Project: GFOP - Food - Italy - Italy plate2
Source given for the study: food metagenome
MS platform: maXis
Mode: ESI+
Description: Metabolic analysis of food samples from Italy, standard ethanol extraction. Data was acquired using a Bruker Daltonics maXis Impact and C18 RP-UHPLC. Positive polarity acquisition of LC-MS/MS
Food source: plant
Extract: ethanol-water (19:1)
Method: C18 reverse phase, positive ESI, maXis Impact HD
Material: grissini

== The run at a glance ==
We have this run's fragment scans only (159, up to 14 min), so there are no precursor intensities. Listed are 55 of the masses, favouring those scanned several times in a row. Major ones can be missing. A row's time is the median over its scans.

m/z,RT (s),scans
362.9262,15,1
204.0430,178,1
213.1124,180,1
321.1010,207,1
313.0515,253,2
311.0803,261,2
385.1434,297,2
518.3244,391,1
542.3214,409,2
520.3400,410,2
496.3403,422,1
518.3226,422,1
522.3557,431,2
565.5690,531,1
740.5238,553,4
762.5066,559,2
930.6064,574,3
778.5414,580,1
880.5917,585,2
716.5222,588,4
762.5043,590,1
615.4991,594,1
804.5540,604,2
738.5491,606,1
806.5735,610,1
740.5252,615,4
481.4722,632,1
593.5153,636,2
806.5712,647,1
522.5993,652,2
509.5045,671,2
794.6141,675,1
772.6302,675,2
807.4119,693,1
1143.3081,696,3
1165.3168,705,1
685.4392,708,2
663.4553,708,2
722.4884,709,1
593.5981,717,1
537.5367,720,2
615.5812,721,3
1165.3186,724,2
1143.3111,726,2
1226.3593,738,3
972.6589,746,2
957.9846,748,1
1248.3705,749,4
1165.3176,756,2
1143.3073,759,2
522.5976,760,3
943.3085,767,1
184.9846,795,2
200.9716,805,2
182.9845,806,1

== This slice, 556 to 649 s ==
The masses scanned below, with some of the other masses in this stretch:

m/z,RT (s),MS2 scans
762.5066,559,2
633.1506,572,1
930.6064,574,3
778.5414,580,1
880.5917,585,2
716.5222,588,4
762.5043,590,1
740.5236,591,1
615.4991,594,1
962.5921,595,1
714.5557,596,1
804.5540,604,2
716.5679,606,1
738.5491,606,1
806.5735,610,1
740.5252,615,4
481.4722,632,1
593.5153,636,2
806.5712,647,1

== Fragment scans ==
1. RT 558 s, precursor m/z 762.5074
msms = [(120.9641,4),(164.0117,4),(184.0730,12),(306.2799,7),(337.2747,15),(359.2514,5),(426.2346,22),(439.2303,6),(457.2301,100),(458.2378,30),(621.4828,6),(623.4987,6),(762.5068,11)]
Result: The ion is C41H74NNaO8P+. Likely class: Glycerophospholipids.
Assigned peaks: 426.2346 C20H38NNaO5P+; 762.5068 precursor

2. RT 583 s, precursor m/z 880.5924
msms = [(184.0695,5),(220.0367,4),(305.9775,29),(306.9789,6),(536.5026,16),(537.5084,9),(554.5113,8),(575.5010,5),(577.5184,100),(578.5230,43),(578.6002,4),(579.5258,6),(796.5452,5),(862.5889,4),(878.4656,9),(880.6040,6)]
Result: Likely formula C45H86NO13P ([M+H]+, ion C45H87NO13P+). Likely class: Glycerophospholipids.
Assigned peaks: 220.0367 C7H11NO5P+; 536.5026 C34H66NO3+; 554.5113 C34H68NO4+; 575.5010 C37H67O4+; 577.5184 C37H69O4+; 796.5452 C44H79NO9P+

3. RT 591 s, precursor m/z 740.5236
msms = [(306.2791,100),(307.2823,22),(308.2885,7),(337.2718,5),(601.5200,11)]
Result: LNAPE 18:2/N-18:2, CCCCCC=CCC=CCCCCCCCC(=O)NCCOP(=O)(O)OCC(O)COC(=O)CCCCCCCC=CCC=CCCCCC or a close isomer (C41H74NO8P, [M+H]+). Likely class: Glycerophospholipids.
Possible structures for C41H74NO8P [M+H]+ (probability): 36% LNAPE 18:2/N-18:2, CCCCCC=CCC=CCCCCCCCC(=O)NCCOP(=O)(O)OCC(O)COC(=O)CCCCCCCC=CCC=CCCCCC; 64% none of these
Assigned peaks: 306.2791 C20H36NO+; 337.2718 C21H37O3+; 601.5200 C39H69O4+

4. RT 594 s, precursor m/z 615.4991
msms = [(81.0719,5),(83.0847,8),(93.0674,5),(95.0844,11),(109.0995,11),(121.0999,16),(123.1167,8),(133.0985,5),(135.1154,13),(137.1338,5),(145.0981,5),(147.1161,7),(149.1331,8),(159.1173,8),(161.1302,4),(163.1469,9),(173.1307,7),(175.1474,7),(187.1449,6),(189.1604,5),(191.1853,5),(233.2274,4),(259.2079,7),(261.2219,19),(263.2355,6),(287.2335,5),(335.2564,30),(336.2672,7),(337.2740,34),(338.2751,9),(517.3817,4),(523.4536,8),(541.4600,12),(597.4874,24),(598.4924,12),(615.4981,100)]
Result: Likely formula C39H66O5 ([M+H]+, ion C39H67O5+). Likely class: Glycerolipids.
Assigned peaks: 83.0847 C6H11+; 95.0844 C7H11+; 121.0999 C9H13+; 123.1167 C9H15+; 135.1154 C10H15+; 147.1161 C11H15+; 163.1469 C12H19+; 173.1307 C13H17+; 175.1474 C13H19+; 261.2219 C18H29O+; 263.2355 C18H31O+; 335.2564 C21H35O3+; 337.2740 C21H37O3+; 541.4600 C36H61O3+; 597.4874 C39H65O4+; 615.4981 precursor

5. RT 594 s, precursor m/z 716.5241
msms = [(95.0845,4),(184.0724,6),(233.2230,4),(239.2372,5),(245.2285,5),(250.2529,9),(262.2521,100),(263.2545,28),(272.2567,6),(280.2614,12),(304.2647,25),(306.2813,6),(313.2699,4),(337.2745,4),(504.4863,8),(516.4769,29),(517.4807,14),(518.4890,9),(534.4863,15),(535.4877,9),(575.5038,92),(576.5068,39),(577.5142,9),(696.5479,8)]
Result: The ion is C39H75NO8P+. Likely class: Glycerophospholipids.
Assigned peaks: 95.0845 C7H11+; 184.0724 C5H15NO4P+; 239.2372 C16H31O+; 250.2529 C17H32N+; 262.2521 C18H32N+; 272.2567 C16H34NO2+; 280.2614 C18H34NO+; 516.4769 C34H62NO2+; 518.4890 C34H64NO2+; 534.4863 C34H64NO3+; 535.4877 C38H63O+; 575.5038 C37H67O4+; 577.5142 C37H69O4+

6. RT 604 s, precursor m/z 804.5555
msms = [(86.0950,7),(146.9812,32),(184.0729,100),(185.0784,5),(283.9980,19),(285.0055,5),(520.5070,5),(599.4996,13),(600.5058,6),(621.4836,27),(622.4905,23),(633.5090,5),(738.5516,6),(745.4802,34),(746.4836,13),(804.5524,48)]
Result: The ion is C44H80NNaO8P+. Likely class: Glycerophospholipids.
Assigned peaks: 86.0950 C5H12N+; 146.9812 C2H5NaO4P+; 804.5524 precursor

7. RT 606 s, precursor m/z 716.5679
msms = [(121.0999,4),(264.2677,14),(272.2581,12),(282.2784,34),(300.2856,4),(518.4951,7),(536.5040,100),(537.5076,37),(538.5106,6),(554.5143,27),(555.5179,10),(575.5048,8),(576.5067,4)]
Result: Likely formula C40H77NO9 ([M+H]+, ion C40H78NO9+). Likely class: Sphingolipids.
Assigned peaks: 121.0999 C9H13+; 264.2677 C18H34N+; 272.2581 C16H34NO2+; 282.2784 C18H36NO+; 536.5040 C34H66NO3+; 554.5143 C34H68NO4+

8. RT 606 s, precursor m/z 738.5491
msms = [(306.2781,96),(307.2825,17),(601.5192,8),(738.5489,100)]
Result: Appears at about the same time as scan 7, and the two masses fit one molecule, C40H77NO9, as [M+H]+ there and [M+Na]+ here. Lipid HexCer 34:1;O3 (C40H77NO9, [M+Na]+); chains and positions are not fixed. Another ion of the same compound would help confirm this.
Assigned peaks: 306.2781 C20H36NO+; 601.5192 C39H69O4+; 738.5489 precursor

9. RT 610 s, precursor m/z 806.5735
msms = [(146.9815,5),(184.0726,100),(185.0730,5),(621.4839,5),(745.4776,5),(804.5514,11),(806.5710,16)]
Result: Likely formula C46H80NO8P ([M+H]+, ion C46H81NO8P+). Likely class: Glycerophospholipids.
Assigned peaks: 184.0726 C5H15NO4P+; 806.5710 precursor

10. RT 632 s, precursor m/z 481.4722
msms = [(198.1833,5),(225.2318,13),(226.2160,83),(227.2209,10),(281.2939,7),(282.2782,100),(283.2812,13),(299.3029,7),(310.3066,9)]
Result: Likely formula C30H60N2O2 ([M+H]+, ion C30H61N2O2+).
Possible structures for C30H60N2O2 [M+H]+ (probability): 18% CCCCCCCCCCCCCCCC(=O)NCCNC(=O)CCCCCCCCCCC (in silico); 82% none of these
Assigned peaks: 198.1833 C12H24NO+; 225.2318 C14H29N2+; 226.2160 C14H28NO+; 281.2939 C18H37N2+; 282.2782 C18H36NO+; 299.3029 C18H39N2O+

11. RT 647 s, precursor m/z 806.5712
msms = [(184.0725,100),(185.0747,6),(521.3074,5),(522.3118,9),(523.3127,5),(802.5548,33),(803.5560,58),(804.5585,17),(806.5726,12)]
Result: Level 3: PC 38:6 | C46H80NO8P | [M+H]+.
Assigned peaks: 184.0725 C5H15NO4P+; 806.5726 precursor

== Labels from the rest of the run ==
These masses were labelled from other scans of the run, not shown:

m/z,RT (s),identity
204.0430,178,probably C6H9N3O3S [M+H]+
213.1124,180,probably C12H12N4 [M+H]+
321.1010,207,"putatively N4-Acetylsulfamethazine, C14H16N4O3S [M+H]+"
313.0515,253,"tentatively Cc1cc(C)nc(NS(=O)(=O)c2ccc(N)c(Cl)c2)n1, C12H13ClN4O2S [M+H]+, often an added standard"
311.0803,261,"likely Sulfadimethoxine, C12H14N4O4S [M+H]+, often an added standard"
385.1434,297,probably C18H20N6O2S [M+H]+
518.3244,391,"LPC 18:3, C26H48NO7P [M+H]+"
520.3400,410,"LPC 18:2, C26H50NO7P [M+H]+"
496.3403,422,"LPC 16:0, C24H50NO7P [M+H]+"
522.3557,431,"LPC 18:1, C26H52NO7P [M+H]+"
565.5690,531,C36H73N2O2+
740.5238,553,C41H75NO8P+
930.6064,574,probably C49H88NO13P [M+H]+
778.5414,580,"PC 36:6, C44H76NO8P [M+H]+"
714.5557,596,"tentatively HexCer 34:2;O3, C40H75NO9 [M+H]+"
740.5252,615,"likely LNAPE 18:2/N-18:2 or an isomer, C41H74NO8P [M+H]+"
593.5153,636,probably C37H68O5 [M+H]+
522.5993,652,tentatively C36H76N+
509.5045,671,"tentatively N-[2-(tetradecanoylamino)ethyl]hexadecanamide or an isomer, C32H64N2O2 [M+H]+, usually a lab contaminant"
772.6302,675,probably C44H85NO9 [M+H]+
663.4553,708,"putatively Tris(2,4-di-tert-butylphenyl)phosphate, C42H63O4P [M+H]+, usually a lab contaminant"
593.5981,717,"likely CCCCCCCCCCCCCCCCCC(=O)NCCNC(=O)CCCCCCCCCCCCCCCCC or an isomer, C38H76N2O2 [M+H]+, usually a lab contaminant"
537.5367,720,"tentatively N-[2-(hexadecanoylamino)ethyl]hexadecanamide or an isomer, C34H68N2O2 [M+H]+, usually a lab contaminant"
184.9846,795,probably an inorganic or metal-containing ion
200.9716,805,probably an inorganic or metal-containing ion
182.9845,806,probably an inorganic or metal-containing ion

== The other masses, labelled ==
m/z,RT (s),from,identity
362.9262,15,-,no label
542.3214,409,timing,probably [M+Na]+ of the molecule that gives 520.3400 (LPC 18:2)
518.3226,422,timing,probably [M+Na]+ of the molecule that gives 496.3403 (LPC 16:0)
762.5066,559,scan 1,C41H74NNaO8P+
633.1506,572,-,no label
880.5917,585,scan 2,probably C45H86NO13P [M+H]+
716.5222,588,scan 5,C39H75NO8P+
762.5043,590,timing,probably [M+Na]+ of the molecule that gives 740.5236 (LNAPE 18:2/N-18:2 or an isomer)
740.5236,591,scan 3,"LNAPE 18:2/N-18:2 or an isomer, C41H74NO8P [M+H]+"
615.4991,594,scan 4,probably C39H66O5 [M+H]+
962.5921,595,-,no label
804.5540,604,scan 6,C44H80NNaO8P+
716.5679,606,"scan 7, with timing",probably [M+H]+ of the molecule that gives 738.5491 (likely HexCer 34:1;O3)
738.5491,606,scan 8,"likely HexCer 34:1;O3, C40H77NO9 [M+Na]+"
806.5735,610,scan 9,probably C46H80NO8P [M+H]+
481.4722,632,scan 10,probably C30H60N2O2 [M+H]+
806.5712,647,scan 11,"PC 38:6, C46H80NO8P [M+H]+"
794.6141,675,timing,probably [M+Na]+ of the molecule that gives 772.6302 (C44H85NO9)
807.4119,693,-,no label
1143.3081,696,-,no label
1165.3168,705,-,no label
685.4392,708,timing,"probably [M+Na]+ of the molecule that gives 663.4553 (putatively Tris(2,4-di-tert-butylphenyl)phosphate), usually a lab contaminant"
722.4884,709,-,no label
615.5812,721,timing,"probably [M+Na]+ of the molecule that gives 593.5981 (C38H76N2O2), usually a lab contaminant"
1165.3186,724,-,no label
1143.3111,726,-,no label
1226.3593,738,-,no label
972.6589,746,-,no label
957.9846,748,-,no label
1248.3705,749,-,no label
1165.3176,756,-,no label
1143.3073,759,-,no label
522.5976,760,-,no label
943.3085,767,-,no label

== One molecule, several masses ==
- At 410 s, 2 masses probably come from one molecule, LPC 18:2 (C26H50NO7P): 520.3400 [M+H]+ and 542.3214 [M+Na]+.
- At 422 s, 2 masses probably come from one molecule, LPC 16:0 (C24H50NO7P): 496.3403 [M+H]+ and 518.3226 [M+Na]+.
- At 591 s, 2 masses probably come from one molecule, LNAPE 18:2/N-18:2 or an isomer (C41H74NO8P): 740.5236 [M+H]+ and 762.5043 [M+Na]+.
- At 606 s, 2 masses probably come from one molecule, likely HexCer 34:1;O3 (C40H77NO9): 738.5491 [M+Na]+ and 716.5679 [M+H]+.
- At 675 s, 2 masses probably come from one molecule, C44H85NO9: 772.6302 [M+H]+ and 794.6141 [M+Na]+.
- At 708 s, 2 masses probably come from one molecule, putatively Tris(2,4-di-tert-butylphenyl)phosphate (C42H63O4P), usually a lab contaminant: 663.4553 [M+H]+ and 685.4392 [M+Na]+.
- At 717 s, 2 masses probably come from one molecule, likely CCCCCCCCCCCCCCCCCC(=O)NCCNC(=O)CCCCCCCCCCCCCCCCC or an isomer (C38H76N2O2), usually a lab contaminant: 593.5981 [M+H]+ and 615.5812 [M+Na]+.